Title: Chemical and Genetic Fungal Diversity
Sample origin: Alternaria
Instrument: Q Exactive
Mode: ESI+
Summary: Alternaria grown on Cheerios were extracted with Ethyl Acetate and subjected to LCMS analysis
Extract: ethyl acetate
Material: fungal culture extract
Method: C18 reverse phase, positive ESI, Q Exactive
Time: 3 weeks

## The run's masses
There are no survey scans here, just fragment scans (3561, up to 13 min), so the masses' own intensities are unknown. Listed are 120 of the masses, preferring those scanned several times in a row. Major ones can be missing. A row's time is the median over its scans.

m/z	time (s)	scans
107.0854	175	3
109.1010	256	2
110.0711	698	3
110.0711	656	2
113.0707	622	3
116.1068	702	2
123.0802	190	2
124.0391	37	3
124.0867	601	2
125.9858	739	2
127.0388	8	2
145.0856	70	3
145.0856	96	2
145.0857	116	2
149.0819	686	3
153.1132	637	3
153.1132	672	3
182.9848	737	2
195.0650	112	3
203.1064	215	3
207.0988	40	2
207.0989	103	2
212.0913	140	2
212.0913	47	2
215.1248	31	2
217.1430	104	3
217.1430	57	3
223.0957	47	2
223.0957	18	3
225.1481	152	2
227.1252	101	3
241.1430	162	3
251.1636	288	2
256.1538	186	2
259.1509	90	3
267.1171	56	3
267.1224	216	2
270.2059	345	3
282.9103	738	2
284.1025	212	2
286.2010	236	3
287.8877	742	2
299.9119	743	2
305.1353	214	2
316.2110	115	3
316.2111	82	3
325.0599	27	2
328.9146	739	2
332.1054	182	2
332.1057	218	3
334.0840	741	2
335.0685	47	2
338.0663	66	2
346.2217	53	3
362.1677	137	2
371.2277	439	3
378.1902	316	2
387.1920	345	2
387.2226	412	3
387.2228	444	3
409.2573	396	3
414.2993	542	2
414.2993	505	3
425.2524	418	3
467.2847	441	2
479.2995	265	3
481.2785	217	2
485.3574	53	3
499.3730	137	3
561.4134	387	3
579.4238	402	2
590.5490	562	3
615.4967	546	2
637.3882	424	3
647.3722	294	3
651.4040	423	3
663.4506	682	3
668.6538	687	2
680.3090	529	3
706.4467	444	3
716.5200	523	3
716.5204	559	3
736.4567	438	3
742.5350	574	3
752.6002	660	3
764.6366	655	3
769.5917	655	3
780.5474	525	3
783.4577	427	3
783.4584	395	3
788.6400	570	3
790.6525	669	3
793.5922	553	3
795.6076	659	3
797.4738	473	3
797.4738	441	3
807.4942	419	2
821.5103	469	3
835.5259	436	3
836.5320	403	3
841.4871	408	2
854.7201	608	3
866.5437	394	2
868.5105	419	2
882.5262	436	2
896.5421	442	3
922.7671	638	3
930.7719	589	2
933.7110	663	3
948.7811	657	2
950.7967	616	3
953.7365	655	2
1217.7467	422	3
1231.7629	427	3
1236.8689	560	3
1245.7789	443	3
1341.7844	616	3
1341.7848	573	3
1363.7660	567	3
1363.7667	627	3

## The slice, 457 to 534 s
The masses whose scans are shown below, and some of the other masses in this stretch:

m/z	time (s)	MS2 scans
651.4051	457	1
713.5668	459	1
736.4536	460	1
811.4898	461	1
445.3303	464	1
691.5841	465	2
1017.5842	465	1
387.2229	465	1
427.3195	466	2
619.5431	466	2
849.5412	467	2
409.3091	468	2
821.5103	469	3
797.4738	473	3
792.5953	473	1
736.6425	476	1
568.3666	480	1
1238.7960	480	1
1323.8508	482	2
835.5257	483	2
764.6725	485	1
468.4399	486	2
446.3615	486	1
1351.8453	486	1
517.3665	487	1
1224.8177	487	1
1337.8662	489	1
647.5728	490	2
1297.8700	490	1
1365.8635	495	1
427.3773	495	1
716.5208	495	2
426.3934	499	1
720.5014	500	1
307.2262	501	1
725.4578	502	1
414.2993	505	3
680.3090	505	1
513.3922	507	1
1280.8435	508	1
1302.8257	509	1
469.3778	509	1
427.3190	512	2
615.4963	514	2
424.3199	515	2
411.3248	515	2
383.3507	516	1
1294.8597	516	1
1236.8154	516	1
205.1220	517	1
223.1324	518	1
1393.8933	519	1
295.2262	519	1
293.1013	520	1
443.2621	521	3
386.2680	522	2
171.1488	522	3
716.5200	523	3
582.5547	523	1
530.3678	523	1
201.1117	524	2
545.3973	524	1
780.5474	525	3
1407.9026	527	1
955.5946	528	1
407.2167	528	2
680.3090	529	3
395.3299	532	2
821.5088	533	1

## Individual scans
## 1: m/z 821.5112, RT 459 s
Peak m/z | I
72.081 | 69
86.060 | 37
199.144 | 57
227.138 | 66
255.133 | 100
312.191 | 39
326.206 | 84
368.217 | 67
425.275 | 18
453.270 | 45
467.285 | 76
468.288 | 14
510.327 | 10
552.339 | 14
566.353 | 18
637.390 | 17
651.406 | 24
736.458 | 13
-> Fragments with one fitting formula: 86.060 C4H8NO+, 72.081 C4H10N+. No confident formula. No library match.

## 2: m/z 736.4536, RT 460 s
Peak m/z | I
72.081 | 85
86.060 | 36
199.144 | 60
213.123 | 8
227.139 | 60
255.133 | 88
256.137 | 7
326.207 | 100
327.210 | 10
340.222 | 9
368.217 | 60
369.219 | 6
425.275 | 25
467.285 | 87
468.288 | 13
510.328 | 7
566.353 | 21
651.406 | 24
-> Fragments with one fitting formula: 86.060 C4H8NO+, 72.081 C4H10N+. No confident formula. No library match.

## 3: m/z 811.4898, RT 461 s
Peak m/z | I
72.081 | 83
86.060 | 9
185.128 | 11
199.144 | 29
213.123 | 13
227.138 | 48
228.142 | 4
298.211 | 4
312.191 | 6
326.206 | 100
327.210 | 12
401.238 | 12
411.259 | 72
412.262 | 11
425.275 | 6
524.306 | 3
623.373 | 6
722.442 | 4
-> Fragments with one fitting formula: 86.060 C4H8NO+, 72.081 C4H10N+. No confident formula. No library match.

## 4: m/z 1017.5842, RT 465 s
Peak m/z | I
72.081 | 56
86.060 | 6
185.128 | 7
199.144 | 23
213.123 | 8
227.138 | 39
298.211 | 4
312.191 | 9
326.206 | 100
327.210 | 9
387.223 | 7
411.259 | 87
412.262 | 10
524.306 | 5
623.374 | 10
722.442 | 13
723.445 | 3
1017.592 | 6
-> Fragments with one fitting formula: 86.060 C4H8NO+, 72.081 C4H10N+. No confident formula. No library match.

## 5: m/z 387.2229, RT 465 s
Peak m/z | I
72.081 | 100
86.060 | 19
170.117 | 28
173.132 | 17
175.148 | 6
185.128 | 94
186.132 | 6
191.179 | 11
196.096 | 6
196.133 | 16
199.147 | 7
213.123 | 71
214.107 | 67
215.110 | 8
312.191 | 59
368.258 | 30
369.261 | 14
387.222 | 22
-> C17H31N4O6+; most likely C17H30N4O6 as [M+H]+. No structure assigned. A better scan would help confirm this.
Peaks: 72.081 C4H10N+ | 86.060 C4H8NO+ | 170.117 C9H16NO2+ | 173.132 C13H17+ | 175.148 C13H19+ | 185.128 C9H17N2O2+ | 191.179 C14H23+ | 196.096 C10H14NO3+ | 196.133 C11H18NO2+ | 199.147 C15H19+ | 213.123 C10H17N2O3+ | 214.107 C10H16NO4+ | 312.191 C15H26N3O4+ | 387.222 C17H31N4O6+ (precursor)
Candidates for C17H30N4O6 [M+H]+, with the chance of each: CC(C)C(NC(=O)C1CC(O)CN1)C(=O)NC(C(=O)NCC(=O)O)C(C)C (in silico), p=16% | none of these, p=84%

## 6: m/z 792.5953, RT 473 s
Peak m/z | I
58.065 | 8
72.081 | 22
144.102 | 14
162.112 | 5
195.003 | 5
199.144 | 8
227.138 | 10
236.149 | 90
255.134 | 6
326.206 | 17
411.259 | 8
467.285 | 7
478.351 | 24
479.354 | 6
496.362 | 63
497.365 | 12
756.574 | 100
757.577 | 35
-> Precursor loses 2 H2O to 756.574. Fragments with one fitting formula: 162.112 C7H16NO3+, 144.102 C7H14NO2+, 72.081 C4H10N+, 58.065 C3H8N+. No confident formula. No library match.

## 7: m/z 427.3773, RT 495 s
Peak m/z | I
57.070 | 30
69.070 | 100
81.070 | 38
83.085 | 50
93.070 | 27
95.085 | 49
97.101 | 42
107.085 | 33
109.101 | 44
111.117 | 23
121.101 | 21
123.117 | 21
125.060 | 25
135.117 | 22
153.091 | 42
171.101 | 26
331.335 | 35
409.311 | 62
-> C26H51O4+; most likely C26H50O4 as [M+H]+. No structure assigned.
Peaks: 57.070 C4H9+ | 69.070 C5H9+ | 81.070 C6H9+ | 83.085 C6H11+ | 93.070 C7H9+ | 95.085 C7H11+ | 97.101 C7H13+ | 107.085 C8H11+ | 109.101 C8H13+ | 111.117 C8H15+ | 123.117 C9H15+ | 125.060 C7H9O2+ | 135.117 C10H15+ | 153.091 C9H13O2+ | 171.101 C9H15O3+ | 331.335 C24H43+

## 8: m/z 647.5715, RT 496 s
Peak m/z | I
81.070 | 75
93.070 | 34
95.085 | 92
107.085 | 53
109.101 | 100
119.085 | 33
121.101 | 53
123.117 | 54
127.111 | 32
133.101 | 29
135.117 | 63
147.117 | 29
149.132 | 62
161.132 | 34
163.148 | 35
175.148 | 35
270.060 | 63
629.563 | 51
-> Candidate ion formulas, none certain: C40H75N2O4+ 0.60. If right, neutral C40H74N2O4, [M+H]+. If C40H75N2O4+: assigned product ions: 175.148 C13H19+, 163.148 C12H19+, 161.132 C12H17+, 149.132 C11H17+, 147.117 C11H15+, 135.117 C10H15+, 133.101 C10H13+, 127.111 C8H15O+, 123.117 C9H15+, 119.085 C9H11+, 109.101 C8H13+, 107.085 C8H11+, 95.085 C7H11+, 93.070 C7H9+, 81.070 C6H9+. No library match.

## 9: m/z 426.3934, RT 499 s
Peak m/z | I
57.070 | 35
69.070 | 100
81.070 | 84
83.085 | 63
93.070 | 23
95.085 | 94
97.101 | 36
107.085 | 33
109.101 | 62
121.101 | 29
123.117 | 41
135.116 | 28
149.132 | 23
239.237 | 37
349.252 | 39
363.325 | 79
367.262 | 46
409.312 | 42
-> Tentative composition C26H52NO3+.
Peaks: 57.070 C4H9+ | 69.070 C5H9+ | 81.070 C6H9+ | 83.085 C6H11+ | 93.070 C7H9+ | 95.085 C7H11+ | 97.101 C7H13+ | 107.085 C8H11+ | 109.101 C8H13+ | 123.117 C9H15+ | 135.116 C10H15+ | 149.132 C11H17+ | 239.237 C16H31O+ | 363.325 C24H43O2+

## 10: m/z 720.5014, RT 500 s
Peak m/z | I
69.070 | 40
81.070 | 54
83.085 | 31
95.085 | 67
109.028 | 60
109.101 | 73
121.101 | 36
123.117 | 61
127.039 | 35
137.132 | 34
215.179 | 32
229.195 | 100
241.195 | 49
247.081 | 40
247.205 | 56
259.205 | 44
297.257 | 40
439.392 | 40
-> Fragments with one fitting formula: 137.132 C10H17+, 127.039 C6H7O3+, 123.117 C9H15+, 109.101 C8H13+, 109.028 C6H5O2+, 95.085 C7H11+, 83.085 C6H11+, 81.070 C6H9+, 69.070 C5H9+. Candidate ion formulas, none certain: C41H70NO9+ 0.42. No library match.

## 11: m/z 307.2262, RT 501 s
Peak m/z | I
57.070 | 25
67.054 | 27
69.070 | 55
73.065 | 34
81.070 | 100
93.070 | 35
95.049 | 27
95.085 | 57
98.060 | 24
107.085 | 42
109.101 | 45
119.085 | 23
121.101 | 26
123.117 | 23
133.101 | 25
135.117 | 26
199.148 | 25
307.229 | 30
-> Fragments with one fitting formula: 135.117 C10H15+, 133.101 C10H13+, 123.117 C9H15+, 119.085 C9H11+, 109.101 C8H13+, 107.085 C8H11+, 98.060 C5H8NO+, 95.085 C7H11+, 95.049 C6H7O+, 93.070 C7H9+, 81.070 C6H9+, 73.065 C4H9O+, 69.070 C5H9+, 67.054 C5H7+, 57.070 C4H9+. No confident formula. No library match.

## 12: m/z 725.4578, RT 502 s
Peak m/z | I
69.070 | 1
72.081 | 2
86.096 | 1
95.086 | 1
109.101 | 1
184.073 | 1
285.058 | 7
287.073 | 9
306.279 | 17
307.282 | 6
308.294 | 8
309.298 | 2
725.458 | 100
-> Fragments with one fitting formula: 109.101 C8H13+, 95.086 C7H11+, 72.081 C4H10N+. No confident formula. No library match.

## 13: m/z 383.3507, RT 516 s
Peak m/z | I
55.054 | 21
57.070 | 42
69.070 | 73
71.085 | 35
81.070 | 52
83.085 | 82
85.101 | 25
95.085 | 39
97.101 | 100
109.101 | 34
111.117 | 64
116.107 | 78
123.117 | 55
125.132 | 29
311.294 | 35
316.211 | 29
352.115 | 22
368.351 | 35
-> Fragments with one fitting formula: 125.132 C9H17+, 123.117 C9H15+, 116.107 C6H14NO+, 111.117 C8H15+, 109.101 C8H13+, 97.101 C7H13+, 95.085 C7H11+, 85.101 C6H13+, 83.085 C6H11+, 81.070 C6H9+, 71.085 C5H11+, 69.070 C5H9+, 57.070 C4H9+, 55.054 C4H7+. No confident formula. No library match.

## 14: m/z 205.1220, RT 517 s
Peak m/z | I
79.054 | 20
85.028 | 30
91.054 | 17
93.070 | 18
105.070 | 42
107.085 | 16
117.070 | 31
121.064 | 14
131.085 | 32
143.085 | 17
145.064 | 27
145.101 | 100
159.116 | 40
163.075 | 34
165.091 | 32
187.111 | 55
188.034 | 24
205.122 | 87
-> The ion is C13H17O2+.
Peaks: 79.054 C6H7+ | 85.028 C4H5O2+ | 91.054 C7H7+ | 93.070 C7H9+ | 105.070 C8H9+ | 107.085 C8H11+ | 117.070 C9H9+ | 121.064 C8H9O+ | 131.085 C10H11+ | 143.085 C11H11+ | 145.064 C10H9O+ | 145.101 C11H13+ | 159.116 C12H15+ | 163.075 C10H11O2+ | 165.091 C10H13O2+ | 187.111 C13H15O+ | 205.122 C13H17O2+ (precursor)

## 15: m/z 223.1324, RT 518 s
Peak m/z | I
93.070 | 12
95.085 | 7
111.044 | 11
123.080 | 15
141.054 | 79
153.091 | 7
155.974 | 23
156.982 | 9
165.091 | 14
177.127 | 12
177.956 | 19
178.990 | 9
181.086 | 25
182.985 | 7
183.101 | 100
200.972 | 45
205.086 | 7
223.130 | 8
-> The ion is C13H19O3+.
Peaks: 93.070 C7H9+ | 95.085 C7H11+ | 111.044 C6H7O2+ | 123.080 C8H11O+ | 141.054 C7H9O3+ | 153.091 C9H13O2+ | 165.091 C10H13O2+ | 177.127 C12H17O+ | 181.086 C10H13O3+ | 183.101 C10H15O3+ | 223.130 C13H19O3+ (precursor)

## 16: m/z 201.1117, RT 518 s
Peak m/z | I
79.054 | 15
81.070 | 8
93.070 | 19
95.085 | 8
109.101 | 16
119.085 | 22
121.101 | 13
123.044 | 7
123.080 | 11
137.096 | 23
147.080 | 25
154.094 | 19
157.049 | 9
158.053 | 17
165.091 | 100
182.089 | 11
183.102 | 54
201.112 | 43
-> The ion is C10H17O4+.
Peaks: 79.054 C6H7+ | 81.070 C6H9+ | 93.070 C7H9+ | 95.085 C7H11+ | 109.101 C8H13+ | 119.085 C9H11+ | 123.044 C7H7O2+ | 123.080 C8H11O+ | 137.096 C9H13O+ | 147.080 C10H11O+ | 157.049 C7H9O4+ | 165.091 C10H13O2+ | 183.102 C10H15O3+ | 201.112 C10H17O4+ (precursor)

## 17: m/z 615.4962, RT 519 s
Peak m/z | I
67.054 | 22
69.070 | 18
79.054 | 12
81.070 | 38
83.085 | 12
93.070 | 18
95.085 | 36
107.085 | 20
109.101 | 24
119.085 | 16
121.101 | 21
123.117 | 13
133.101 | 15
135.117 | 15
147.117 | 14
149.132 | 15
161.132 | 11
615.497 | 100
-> Fragments with one fitting formula: 161.132 C12H17+, 149.132 C11H17+, 147.117 C11H15+, 135.117 C10H15+, 133.101 C10H13+, 123.117 C9H15+, 119.085 C9H11+, 109.101 C8H13+, 107.085 C8H11+, 95.085 C7H11+, 93.070 C7H9+, 83.085 C6H11+, 81.070 C6H9+, 79.054 C6H7+, 69.070 C5H9+, 67.054 C5H7+. No confident formula. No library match.

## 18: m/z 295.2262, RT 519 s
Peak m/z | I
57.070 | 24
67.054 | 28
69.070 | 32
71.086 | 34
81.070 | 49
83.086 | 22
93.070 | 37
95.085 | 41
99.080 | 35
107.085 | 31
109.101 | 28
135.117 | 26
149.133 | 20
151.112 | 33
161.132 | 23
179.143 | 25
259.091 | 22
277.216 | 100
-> C18H31O3+; most likely C18H30O3 as [M+H]+. No structure assigned. Likely class: Fatty Acyls.
Peaks: 57.070 C4H9+ | 67.054 C5H7+ | 69.070 C5H9+ | 71.086 C5H11+ | 81.070 C6H9+ | 83.086 C6H11+ | 93.070 C7H9+ | 95.085 C7H11+ | 99.080 C6H11O+ | 107.085 C8H11+ | 109.101 C8H13+ | 135.117 C10H15+ | 149.133 C11H17+ | 151.112 C10H15O+ | 161.132 C12H17+ | 179.143 C12H19O+ | 277.216 C18H29O2+

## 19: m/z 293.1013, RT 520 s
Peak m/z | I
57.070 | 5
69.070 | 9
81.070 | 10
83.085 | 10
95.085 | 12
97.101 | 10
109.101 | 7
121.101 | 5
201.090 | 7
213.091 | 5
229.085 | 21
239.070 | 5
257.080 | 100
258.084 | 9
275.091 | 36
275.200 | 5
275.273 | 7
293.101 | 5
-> [M+H]+ of C15H16O6, probably Altenuene, COc1cc(O)c2c(c1)C1=CC(O)C(O)CC1(C)OC2=O.
Peaks: 57.070 C4H9+ | 69.070 C5H9+ | 81.070 C6H9+ | 83.085 C6H11+ | 95.085 C7H11+ | 97.101 C7H13+ | 109.101 C8H13+ | 201.090 C13H13O2+ | 213.091 C14H13O2+ | 229.085 C14H13O3+ | 239.070 C15H11O3+ | 257.080 C15H13O4+ | 275.091 C15H15O5+ | 293.101 C15H17O6+ (precursor)
Candidates for C15H16O6 [M+H]+, with the chance of each: Altenuene, COc1cc(O)c2c(c1)C1=CC(O)C(O)CC1(C)OC2=O, p=88% | none of these, p=12%

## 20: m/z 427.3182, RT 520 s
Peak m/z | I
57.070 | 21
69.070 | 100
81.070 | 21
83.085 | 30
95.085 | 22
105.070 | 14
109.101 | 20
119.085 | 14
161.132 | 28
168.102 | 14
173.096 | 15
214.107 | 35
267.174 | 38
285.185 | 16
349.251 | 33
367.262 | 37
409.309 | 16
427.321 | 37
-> The ion is C28H43O3+.
Peaks: 57.070 C4H9+ | 69.070 C5H9+ | 81.070 C6H9+ | 83.085 C6H11+ | 95.085 C7H11+ | 105.070 C8H9+ | 109.101 C8H13+ | 119.085 C9H11+ | 161.132 C12H17+ | 173.096 C12H13O+ | 267.174 C19H23O+ | 285.185 C19H25O2+ | 349.251 C25H33O+ | 367.262 C25H35O2+ | 409.309 C28H41O2+ | 427.321 C28H43O3+ (precursor)
Candidates, with the chance of each: 5,8-Epidioxyergosta-6,9(11),22-trien-3-ol, CC(C)C(C)C=CC(C)C1CCC2C34C=CC5(CC(O)CCC5(C)C3=CCC12C)OO4 as [M+H]+, p=7% | 3beta,5alpha,9alpha-trihydroxyergosta-7,22-dien-6-one, CC(C)C(C)C=CC(C)C1CCC2C3=CC(=O)C4(O)CC(O)CCC4(C)C3(O)CCC21C as [M+H-H2O]+, p=4% | none of these, p=89%

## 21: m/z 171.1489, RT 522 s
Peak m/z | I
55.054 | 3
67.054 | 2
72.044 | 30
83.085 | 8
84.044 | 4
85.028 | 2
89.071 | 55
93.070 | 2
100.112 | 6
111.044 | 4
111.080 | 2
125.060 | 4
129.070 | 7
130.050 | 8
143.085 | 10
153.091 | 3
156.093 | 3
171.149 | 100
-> [M+H]+ of C9H18N2O; best candidate, uncertain: 3-Cyclohexyl-1,1-dimethylurea, CN(C)C(=O)NC1CCCCC1.
Peaks: 55.054 C4H7+ | 67.054 C5H7+ | 72.044 C3H6NO+ | 83.085 C6H11+ | 84.044 C4H6NO+ | 89.071 C3H9N2O+ | 93.070 C7H9+ | 100.112 C6H14N+ | 111.080 C7H11O+ | 171.149 C9H19N2O+ (precursor)
Candidates for C9H18N2O [M+H]+, with the chance of each: 3-Cyclohexyl-1,1-dimethylurea, CN(C)C(=O)NC1CCCCC1, p=60% | none of these, p=40%

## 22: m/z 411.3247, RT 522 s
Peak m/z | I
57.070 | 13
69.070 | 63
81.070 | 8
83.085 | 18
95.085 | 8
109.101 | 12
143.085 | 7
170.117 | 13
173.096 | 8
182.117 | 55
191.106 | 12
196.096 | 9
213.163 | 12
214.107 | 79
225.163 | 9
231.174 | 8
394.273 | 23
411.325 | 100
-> Tentative composition C28H43O2+. A better scan would help confirm this.

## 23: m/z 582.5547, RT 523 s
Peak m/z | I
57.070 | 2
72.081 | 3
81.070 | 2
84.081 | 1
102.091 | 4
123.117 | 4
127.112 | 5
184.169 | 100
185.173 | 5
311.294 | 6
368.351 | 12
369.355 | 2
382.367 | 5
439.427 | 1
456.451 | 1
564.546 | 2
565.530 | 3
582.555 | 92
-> Tentative composition C35H72N3O3+. A better scan would help confirm this.
Peaks: 123.117 C9H15+ | 127.112 C8H15O+ | 184.169 C11H22NO+ | 311.294 C20H39O2+ | 368.351 C23H46NO2+ | 382.367 C24H48NO2+ | 582.555 C35H72N3O3+ (precursor)

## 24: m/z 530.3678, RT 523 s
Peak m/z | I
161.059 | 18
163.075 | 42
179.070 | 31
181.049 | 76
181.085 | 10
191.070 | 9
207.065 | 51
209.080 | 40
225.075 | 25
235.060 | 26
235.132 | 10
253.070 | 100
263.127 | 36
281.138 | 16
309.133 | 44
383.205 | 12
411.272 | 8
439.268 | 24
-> C28H52NO8+; most likely C28H48O8 as [M+NH4]+. No structure assigned.
Peaks: 161.059 C10H9O2+ | 163.075 C10H11O2+ | 179.070 C10H11O3+ | 181.049 C9H9O4+ | 181.085 C10H13O3+ | 191.070 C11H11O3+ | 207.065 C11H11O4+ | 209.080 C11H13O4+ | 225.075 C11H13O5+ | 235.060 C12H11O5+ | 235.132 C14H19O3+ | 253.070 C12H13O6+ | 263.127 C15H19O4+ | 281.138 C15H21O5+ | 411.272 C23H39O6+

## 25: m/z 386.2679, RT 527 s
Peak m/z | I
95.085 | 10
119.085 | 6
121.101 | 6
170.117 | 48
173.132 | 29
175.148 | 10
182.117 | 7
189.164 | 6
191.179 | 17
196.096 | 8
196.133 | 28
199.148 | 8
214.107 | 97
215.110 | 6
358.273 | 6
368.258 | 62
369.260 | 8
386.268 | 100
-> C24H36NO3+; most likely C24H35NO3 as [M+H]+. No structure assigned.
Peaks: 95.085 C7H11+ | 119.085 C9H11+ | 170.117 C9H16NO2+ | 173.132 C13H17+ | 175.148 C13H19+ | 182.117 C10H16NO2+ | 189.164 C14H21+ | 191.179 C14H23+ | 196.096 C10H14NO3+ | 196.133 C11H18NO2+ | 199.148 C15H19+ | 358.273 C23H36NO2+ | 368.258 C24H34NO2+ | 386.268 C24H36NO3+ (precursor)

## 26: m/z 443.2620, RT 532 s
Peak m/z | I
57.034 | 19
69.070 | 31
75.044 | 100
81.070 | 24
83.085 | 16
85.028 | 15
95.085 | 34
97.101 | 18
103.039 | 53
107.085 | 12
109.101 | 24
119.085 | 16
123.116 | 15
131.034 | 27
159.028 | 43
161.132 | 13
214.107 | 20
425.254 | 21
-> C23H39O8+; most likely C23H38O8 as [M+H]+. No structure assigned.
Peaks: 57.034 C3H5O+ | 69.070 C5H9+ | 75.044 C3H7O2+ | 81.070 C6H9+ | 83.085 C6H11+ | 85.028 C4H5O2+ | 95.085 C7H11+ | 97.101 C7H13+ | 103.039 C4H7O3+ | 107.085 C8H11+ | 109.101 C8H13+ | 119.085 C9H11+ | 123.116 C9H15+ | 131.034 C5H7O4+ | 159.028 C6H7O5+ | 161.132 C12H17+ | 425.254 C23H37O7+

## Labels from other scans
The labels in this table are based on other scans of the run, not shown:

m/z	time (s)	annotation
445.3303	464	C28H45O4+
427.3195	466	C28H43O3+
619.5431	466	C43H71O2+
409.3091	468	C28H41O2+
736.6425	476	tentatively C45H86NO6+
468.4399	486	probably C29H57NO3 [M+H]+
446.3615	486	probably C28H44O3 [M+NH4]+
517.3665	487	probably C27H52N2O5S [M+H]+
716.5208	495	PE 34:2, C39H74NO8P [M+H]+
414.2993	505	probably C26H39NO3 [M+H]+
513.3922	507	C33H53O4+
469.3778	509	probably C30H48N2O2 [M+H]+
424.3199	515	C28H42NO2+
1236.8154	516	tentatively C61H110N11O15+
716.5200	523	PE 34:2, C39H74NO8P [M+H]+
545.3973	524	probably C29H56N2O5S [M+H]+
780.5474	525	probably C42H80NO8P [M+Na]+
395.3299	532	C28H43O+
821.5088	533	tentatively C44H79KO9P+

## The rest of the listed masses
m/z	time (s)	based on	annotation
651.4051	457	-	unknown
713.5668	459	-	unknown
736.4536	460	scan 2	unknown
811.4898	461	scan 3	unknown
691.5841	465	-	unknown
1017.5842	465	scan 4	unknown
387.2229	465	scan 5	probably C17H30N4O6 [M+H]+
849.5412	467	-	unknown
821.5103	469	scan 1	unknown
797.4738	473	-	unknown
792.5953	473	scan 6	unknown
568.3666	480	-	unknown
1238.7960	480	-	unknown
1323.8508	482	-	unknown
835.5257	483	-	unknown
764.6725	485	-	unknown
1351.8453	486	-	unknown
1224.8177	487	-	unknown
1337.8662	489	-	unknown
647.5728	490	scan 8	unknown
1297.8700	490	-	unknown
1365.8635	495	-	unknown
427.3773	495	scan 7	probably C26H50O4 [M+H]+
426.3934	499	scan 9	tentatively C26H52NO3+
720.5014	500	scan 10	unknown
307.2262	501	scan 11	unknown
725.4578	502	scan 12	unknown
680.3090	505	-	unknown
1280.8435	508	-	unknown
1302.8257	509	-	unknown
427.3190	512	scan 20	C28H43O3+
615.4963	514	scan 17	unknown
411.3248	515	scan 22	tentatively C28H43O2+
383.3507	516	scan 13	unknown
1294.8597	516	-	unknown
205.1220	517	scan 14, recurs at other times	C13H17O2+ (perhaps background, or a peak's tail)
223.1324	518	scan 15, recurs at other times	C13H19O3+ (perhaps background, or a peak's tail)
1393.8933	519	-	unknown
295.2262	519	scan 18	probably C18H30O3 [M+H]+
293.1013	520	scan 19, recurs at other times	likely Altenuene, C15H16O6 [M+H]+ (perhaps background, or a peak's tail)
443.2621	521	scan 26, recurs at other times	probably C23H38O8 [M+H]+ (perhaps background, or a peak's tail)
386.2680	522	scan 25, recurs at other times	probably C24H35NO3 [M+H]+ (perhaps background, or a peak's tail)
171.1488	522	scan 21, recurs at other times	tentatively 3-Cyclohexyl-1,1-dimethylurea, C9H18N2O [M+H]+ (perhaps background, or a peak's tail)
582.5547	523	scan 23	tentatively C35H72N3O3+
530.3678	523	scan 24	probably C28H48O8 [M+NH4]+
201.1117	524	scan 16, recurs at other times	C10H17O4+ (perhaps background, or a peak's tail)
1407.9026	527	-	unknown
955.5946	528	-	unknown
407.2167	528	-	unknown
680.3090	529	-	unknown